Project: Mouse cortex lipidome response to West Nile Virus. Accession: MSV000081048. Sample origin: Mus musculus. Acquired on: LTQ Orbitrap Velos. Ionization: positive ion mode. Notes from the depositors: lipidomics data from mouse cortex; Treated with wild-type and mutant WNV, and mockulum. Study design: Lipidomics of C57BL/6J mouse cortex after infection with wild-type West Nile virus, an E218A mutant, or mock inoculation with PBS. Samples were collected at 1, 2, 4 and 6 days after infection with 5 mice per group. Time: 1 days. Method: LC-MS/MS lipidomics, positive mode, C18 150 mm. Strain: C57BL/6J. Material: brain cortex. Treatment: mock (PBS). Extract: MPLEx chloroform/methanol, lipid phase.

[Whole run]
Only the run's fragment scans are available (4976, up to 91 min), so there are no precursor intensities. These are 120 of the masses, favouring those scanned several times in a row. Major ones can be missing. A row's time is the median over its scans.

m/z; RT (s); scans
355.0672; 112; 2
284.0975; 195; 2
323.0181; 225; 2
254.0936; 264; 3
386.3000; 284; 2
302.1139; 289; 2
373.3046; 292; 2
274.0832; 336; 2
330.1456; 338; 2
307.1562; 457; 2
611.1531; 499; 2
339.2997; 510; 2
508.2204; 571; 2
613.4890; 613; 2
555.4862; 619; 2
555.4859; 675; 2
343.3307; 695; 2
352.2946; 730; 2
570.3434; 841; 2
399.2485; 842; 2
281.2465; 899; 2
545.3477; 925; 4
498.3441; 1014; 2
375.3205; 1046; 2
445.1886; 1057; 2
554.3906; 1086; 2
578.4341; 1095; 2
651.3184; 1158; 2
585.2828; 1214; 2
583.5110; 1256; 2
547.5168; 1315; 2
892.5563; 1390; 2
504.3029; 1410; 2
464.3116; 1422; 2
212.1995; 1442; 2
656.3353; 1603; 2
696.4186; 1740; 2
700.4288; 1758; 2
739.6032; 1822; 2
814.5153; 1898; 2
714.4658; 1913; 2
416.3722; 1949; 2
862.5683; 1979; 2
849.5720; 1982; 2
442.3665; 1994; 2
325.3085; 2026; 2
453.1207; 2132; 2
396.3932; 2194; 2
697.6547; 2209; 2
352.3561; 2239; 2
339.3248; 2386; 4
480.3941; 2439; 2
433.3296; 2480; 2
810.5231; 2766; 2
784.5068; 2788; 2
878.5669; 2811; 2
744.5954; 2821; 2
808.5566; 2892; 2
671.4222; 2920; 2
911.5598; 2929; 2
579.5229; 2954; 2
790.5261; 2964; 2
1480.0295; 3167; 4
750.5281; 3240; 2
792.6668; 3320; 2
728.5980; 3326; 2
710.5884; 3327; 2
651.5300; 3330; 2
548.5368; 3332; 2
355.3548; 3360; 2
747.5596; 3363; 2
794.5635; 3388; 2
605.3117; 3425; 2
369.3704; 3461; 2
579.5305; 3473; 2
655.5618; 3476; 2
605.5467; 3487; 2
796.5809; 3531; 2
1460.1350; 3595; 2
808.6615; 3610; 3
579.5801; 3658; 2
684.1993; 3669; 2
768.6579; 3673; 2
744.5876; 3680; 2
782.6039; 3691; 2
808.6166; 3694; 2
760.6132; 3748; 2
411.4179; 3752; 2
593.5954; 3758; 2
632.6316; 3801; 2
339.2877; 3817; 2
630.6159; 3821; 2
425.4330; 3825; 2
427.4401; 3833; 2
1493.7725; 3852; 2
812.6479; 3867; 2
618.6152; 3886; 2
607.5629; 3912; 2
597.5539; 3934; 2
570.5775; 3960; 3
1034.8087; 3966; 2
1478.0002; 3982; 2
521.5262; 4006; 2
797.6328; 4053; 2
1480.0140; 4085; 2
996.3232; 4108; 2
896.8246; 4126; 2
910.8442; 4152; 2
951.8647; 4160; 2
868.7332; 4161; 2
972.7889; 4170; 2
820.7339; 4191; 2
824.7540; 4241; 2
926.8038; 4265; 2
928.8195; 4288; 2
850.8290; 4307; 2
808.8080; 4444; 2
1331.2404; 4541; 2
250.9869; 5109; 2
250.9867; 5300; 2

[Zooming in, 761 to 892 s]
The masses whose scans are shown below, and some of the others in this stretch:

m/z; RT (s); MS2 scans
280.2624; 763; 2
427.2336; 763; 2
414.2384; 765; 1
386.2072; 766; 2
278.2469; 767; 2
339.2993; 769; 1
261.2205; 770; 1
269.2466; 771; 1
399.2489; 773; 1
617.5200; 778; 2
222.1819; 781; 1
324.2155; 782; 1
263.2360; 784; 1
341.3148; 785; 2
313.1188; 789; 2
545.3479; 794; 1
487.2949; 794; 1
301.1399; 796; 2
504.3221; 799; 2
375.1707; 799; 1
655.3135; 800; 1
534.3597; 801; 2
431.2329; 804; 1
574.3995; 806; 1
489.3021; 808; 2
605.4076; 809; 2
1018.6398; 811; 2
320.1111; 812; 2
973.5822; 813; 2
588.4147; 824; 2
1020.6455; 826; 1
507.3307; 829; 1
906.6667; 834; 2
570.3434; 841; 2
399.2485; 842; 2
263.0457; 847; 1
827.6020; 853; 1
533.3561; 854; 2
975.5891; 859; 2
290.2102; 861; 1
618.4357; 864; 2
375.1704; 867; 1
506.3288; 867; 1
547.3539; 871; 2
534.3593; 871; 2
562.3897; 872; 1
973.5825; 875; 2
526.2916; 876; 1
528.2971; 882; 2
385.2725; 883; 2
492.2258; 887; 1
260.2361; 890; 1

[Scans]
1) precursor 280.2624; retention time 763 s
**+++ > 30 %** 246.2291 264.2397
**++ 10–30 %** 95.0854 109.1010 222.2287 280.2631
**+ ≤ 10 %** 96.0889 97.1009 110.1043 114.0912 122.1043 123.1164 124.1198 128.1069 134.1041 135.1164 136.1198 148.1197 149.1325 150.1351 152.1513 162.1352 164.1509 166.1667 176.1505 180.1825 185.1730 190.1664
Composition C18H34NO+; not identified further. A better scan would help confirm this. Much of the strong signal is not assigned to this ion.

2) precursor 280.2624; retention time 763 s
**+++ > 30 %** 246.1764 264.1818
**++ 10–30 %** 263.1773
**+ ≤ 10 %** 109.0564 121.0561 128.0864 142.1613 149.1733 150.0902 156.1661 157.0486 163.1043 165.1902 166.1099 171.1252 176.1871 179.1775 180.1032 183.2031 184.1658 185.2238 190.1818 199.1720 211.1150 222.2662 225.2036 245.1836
Composition C18H34NO+; not identified further. A better scan would help confirm this. Much of the strong signal is not assigned to this ion.

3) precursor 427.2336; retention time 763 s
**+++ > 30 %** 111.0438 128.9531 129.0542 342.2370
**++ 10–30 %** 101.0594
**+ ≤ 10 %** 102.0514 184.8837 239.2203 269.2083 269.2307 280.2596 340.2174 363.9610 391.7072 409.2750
Fragments with one fitting formula: 111.0438 C6H7O2+, 101.0594 C5H9O2+.

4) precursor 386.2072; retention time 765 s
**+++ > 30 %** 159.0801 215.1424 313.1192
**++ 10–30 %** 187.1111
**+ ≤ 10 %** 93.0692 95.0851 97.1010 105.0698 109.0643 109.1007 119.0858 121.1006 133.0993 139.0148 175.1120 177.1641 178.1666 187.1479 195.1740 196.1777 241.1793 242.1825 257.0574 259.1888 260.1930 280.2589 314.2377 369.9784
Candidate ion formulas, none certain: C19H33NO5P+ 0.62. Top candidate: [M+H]+ of C19H32NO5P. If C19H33NO5P+: peaks explained: 313.1192 C15H22O5P+, 257.0574 C11H14O5P+, 215.1424 C15H19O+, 187.1479 C14H19+, 187.1111 C13H15O+, 159.0801 C11H11O+.

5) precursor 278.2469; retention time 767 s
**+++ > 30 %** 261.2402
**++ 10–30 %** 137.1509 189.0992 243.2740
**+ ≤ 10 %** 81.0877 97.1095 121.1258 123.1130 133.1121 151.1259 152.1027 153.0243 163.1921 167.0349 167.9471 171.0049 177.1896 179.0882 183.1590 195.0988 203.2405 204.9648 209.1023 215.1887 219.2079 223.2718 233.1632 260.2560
Composition C18H32NO+; not identified further. A better scan would help confirm this. Much of the strong signal is not assigned to this ion.

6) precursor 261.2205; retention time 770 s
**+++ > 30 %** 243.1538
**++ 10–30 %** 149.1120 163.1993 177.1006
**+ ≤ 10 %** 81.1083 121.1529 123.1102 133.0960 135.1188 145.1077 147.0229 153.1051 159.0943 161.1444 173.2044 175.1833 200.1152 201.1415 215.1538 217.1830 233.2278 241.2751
Composition C18H29O+; not identified further. A better scan would help confirm this. Much of the strong signal is not assigned to this ion.

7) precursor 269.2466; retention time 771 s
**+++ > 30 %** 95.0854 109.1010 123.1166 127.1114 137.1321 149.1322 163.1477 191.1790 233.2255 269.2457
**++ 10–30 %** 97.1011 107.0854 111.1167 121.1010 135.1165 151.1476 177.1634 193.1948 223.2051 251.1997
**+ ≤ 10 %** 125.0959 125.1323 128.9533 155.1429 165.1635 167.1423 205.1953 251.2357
Ion C17H33O2+, likely [M+H]+ of C17H32O2; structure open.
Fragment ions: 269.2457: precursor; 251.2357: C17H31O+ (loss of H2O); 233.2255: C17H29+ (loss of 2 H2O); 223.2051: C15H27O+ (loss of C2H6O); 205.1953: C15H25+; 193.1948: C14H25+ (loss of C3H8O2); 191.1790: C14H23+; 167.1423: C11H19O+; 165.1635: C12H21+; 155.1429: C10H19O+; 151.1476: C11H19+; 137.1321: C10H17+; 135.1165: C10H15+; 127.1114: C8H15O+; 125.1323: C9H17+; 125.0959: C8H13O+; 123.1166: C9H15+; 121.1010: C9H13+; 111.1167: C8H15+; 109.1010: C8H13+; 107.0854: C8H11+; 97.1011: C7H13+; 95.0854: C7H11+

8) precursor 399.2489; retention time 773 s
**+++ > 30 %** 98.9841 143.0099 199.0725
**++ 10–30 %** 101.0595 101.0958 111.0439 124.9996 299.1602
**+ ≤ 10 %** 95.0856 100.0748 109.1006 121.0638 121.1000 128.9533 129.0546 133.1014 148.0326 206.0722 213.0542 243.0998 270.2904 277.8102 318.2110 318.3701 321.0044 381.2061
Tentatively Tri(butoxyethyl)phosphate, CCCCOCCOP(=O)(OCCOCCCC)OCCOCCCC (C18H39O7P, [M+H]+). Class: Organic phosphoric acids and derivatives.
Structure candidates for C18H39O7P [M+H]+, most likely first: Tri(butoxyethyl)phosphate, CCCCOCCOP(=O)(OCCOCCCC)OCCOCCCC 0.53; other 0.47
Fragment ions: 299.1602: C12H28O6P+; 243.0998: C8H20O6P+; 199.0725: C6H16O5P+; 143.0099: C2H8O5P+; 129.0546: C6H9O3+; 124.9996: C2H6O4P+; 111.0439: C6H7O2+; 101.0958: C6H13O+; 101.0595: C5H9O2+; 98.9841: H4O4P+

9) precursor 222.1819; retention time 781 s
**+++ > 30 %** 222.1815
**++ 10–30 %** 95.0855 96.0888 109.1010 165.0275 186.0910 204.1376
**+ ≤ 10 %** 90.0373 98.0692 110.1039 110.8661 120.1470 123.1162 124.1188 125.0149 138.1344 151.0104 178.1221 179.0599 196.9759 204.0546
Unknown.

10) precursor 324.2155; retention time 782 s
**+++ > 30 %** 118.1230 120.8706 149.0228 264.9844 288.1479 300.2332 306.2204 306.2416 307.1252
Tentative composition C18H30NO4+. A better scan would help confirm this.

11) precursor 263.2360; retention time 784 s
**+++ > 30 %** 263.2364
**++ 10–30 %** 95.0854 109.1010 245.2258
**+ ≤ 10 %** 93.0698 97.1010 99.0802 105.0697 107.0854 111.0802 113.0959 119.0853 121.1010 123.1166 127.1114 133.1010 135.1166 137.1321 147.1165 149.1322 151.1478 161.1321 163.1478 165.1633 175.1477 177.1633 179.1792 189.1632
Probably FA 18:2, C18H32O2, as [M+H-H2O]+.
Fragment ions: 263.2364: precursor; 245.2258: C18H29+ (loss of H2O); 189.1632: C14H21+ (loss of C4H10O); 179.1792: C13H23+ (loss of C5H8O); 177.1633: C13H21+ (loss of C5H10O); 175.1477: C13H19+ (loss of C5H12O); 165.1633: C12H21+ (loss of C6H10O); 163.1478: C12H19+; 161.1321: C12H17+; 151.1478: C11H19+; 149.1322: C11H17+; 147.1165: C11H15+; 137.1321: C10H17+; 135.1166: C10H15+; 133.1010: C10H13+; 127.1114: C8H15O+; 123.1166: C9H15+; 121.1010: C9H13+; 119.0853: C9H11+; 113.0959: C7H13O+; 111.0802: C7H11O+; 109.1010: C8H13+; 107.0854: C8H11+; 105.0697: C8H9+; 99.0802: C6H11O+; 97.1010: C7H13+; 95.0854: C7H11+; 93.0698: C7H9+

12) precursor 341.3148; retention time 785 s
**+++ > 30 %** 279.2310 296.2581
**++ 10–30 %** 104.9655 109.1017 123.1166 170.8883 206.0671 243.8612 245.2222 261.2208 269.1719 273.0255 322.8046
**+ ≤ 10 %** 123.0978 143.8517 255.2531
Tentative composition C20H41N2O2+. A better scan would help confirm this.

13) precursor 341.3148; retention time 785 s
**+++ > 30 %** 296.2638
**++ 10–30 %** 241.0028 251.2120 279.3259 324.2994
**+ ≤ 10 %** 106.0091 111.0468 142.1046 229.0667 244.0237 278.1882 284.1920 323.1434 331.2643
Tentative composition C20H41N2O2+. A better scan would help confirm this. Much of the strong signal is not assigned to this ion.

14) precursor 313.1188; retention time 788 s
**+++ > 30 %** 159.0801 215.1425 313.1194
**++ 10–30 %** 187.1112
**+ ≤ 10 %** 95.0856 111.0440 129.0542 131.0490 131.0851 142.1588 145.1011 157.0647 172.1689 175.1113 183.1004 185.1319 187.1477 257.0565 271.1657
Candidate ion formulas, none certain: C15H22O5P+ 0.64; C16H22ClO4+ 0.10. Top candidate: [M+H]+ of C15H21O5P. If C15H22O5P+: assigned product ions: 215.1425 C15H19O+, 187.1477 C14H19+, 187.1112 C13H15O+, 159.0801 C11H11O+. Precursor loses H3PO4 to 215.1425.

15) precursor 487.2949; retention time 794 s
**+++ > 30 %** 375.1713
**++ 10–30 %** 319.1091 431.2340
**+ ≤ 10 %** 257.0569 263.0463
Tentatively CC(C)(C)c1cc2c(c(C(C)(C)C)c1)OP(=O)(O)Oc1c(cc(C(C)(C)C)cc1C(C)(C)C)C2 (C29H43O4P, [M+H]+). Class: Organic phosphoric acids and derivatives.
Structure candidates for C29H43O4P [M+H]+, most likely first: CC(C)(C)c1cc2c(c(C(C)(C)C)c1)OP(=O)(O)Oc1c(cc(C(C)(C)C)cc1C(C)(C)C)C2 0.54; CC(C)(C)c1ccc2c(C(C)(C)C)c1Cc1c(C(C)(C)C)ccc(c1C(C)(C)C)OP(=O)(O)O2 0.04; COP1(=O)Oc2c(cc(C(C)(C)C)cc2C(C)(C)C)-c2cc(C(C)(C)C)cc(C(C)(C)C)c2O1 0.04; CC(C)(C)c1cc2c(c(C(C)(C)C)c1)Cc1c(cc(C(C)(C)C)cc1C(C)(C)C)OP(=O)(O)O2 0.04; other 0.34
Fragment ions: 431.2340: C25H36O4P+ (loss of C4H8); 375.1713: C21H28O4P+; 319.1091: C17H20O4P+

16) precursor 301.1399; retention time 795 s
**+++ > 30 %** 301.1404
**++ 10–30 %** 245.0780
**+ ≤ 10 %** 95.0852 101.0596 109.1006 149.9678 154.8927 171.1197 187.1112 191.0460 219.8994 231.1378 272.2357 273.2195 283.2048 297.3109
Tentatively Dibutyl phthalate, CCCCOC(=O)c1ccccc1C(=O)OCCCC or a related isomer (C16H22O4, [M+Na]+). Class: Benzene and substituted derivatives.
Fragment ions: 301.1404: precursor; 245.0780: C12H14NaO4+ (loss of C4H8); 231.1378: C15H19O2+ (loss of CH3NaO2); 187.1112: C13H15O+; 109.1006: C8H13+; 101.0596: C5H9O2+; 95.0852: C7H11+

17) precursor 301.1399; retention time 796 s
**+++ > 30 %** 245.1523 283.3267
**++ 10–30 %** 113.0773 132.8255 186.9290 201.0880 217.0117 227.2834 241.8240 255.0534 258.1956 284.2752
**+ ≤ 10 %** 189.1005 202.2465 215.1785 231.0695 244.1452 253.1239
Composition C16H22NaO4+; not identified further. A better scan would help confirm this.

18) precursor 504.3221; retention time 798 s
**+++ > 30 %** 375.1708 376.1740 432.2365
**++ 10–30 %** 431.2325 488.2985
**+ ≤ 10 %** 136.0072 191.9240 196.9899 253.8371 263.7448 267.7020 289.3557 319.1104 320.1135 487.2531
Comes out with scan 15, and the two masses fit one molecule, C29H43O4P, as [M+H]+ there and [M+NH4]+ here. So this ion is probably C29H47NO4P+.

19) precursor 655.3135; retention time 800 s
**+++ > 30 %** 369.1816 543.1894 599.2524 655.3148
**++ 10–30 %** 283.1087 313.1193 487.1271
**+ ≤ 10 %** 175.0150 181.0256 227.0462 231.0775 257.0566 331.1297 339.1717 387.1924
Candidate ion formulas, none certain: C40H44N2NaO5+ 0.18. Precursor loses C4H8 to 599.2524.

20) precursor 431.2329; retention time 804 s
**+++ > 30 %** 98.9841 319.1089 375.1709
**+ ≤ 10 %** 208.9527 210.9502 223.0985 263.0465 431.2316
Candidate ion formulas, none certain: C25H36O4P+ 0.28. Precursor loses C4H8 to 375.1709.

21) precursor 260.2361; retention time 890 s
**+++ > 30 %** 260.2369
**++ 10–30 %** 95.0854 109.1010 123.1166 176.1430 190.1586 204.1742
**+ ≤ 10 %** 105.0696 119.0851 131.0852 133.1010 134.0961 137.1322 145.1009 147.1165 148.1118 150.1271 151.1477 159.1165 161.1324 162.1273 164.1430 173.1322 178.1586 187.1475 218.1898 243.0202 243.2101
Composition C18H30N+; not identified further.
Fragment ions: 260.2369: precursor; 243.2101: C18H27+ (loss of NH3); 218.1898: C15H24N+ (loss of C3H6); 204.1742: C14H22N+ (loss of C4H8); 190.1586: C13H20N+ (loss of C5H10); 187.1475: C14H19+ (loss of C4H11N); 178.1586: C12H20N+ (loss of C6H10); 176.1430: C12H18N+ (loss of C6H12); 173.1322: C13H17+ (loss of C5H13N); 164.1430: C11H18N+ (loss of C7H12); 162.1273: C11H16N+ (loss of C7H14); 161.1324: C12H17+ (loss of C6H13N); 159.1165: C12H15+; 151.1477: C11H19+; 150.1271: C10H16N+; 148.1118: C10H14N+; 147.1165: C11H15+; 145.1009: C11H13+; 137.1322: C10H17+; 134.0961: C9H12N+; 133.1010: C10H13+; 131.0852: C10H11+; 123.1166: C9H15+; 119.0851: C9H11+; 109.1010: C8H13+; 105.0696: C8H9+; 95.0854: C7H11+

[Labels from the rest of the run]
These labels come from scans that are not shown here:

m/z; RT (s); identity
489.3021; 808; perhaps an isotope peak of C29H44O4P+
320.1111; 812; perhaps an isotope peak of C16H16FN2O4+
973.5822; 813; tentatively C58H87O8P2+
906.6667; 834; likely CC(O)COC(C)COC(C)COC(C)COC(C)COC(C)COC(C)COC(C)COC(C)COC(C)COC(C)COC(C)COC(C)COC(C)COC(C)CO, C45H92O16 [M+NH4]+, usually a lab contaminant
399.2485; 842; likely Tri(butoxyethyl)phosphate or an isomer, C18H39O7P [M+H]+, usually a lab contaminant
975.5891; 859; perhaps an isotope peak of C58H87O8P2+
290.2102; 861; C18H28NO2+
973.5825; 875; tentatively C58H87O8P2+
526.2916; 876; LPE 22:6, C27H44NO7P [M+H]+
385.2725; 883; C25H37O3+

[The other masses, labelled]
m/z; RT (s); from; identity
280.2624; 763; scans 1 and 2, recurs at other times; probably C18H34NO+ (the spectrum may be mixed) (perhaps background, or a peak's tail)
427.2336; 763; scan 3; unknown
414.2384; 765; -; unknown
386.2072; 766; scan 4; unknown
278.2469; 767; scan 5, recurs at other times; probably C18H32NO+ (the spectrum may be mixed) (perhaps background, or a peak's tail)
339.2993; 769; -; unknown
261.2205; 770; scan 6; probably C18H29O+ (the spectrum may be mixed)
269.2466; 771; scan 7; probably C17H32O2 [M+H]+
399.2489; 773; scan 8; tentatively Tri(butoxyethyl)phosphate, C18H39O7P [M+H]+, usually a lab contaminant
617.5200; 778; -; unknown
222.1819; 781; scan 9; unknown
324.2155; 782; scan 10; tentatively C18H30NO4+
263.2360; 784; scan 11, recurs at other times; likely FA 18:2, C18H32O2 [M+H-H2O]+ (perhaps background, or a peak's tail)
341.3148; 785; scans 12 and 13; tentatively C20H41N2O2+
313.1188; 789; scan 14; unknown
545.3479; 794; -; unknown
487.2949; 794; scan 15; tentatively CC(C)(C)c1cc2c(c(C(C)(C)C)c1)OP(=O)(O)Oc1c(cc(C(C)(C)C)cc1C(C)(C)C)C2, C29H43O4P [M+H]+, usually a lab contaminant
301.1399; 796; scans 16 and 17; tentatively Dibutyl phthalate or an isomer, C16H22O4 [M+Na]+, usually a lab contaminant
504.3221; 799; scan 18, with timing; probably [M+NH4]+ of the molecule that gives 487.2949 (C29H43O4P), usually a lab contaminant
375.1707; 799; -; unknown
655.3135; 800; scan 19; unknown
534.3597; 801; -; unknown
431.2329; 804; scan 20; unknown
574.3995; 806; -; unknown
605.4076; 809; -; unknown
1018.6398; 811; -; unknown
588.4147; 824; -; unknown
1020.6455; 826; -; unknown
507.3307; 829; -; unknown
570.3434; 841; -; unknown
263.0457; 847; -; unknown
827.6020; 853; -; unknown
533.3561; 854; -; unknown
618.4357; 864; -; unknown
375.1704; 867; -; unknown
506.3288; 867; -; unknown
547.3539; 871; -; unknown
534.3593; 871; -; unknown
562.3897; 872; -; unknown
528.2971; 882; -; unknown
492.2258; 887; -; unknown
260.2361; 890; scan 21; C18H30N+

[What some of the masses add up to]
- At 794 s, 2 masses probably come from one molecule, tentatively CC(C)(C)c1cc2c(c(C(C)(C)C)c1)OP(=O)(O)Oc1c(cc(C(C)(C)C)cc1C(C)(C)C)C2 (C29H43O4P), usually a lab contaminant: 487.2949 [M+H]+ and 504.3221 [M+NH4]+.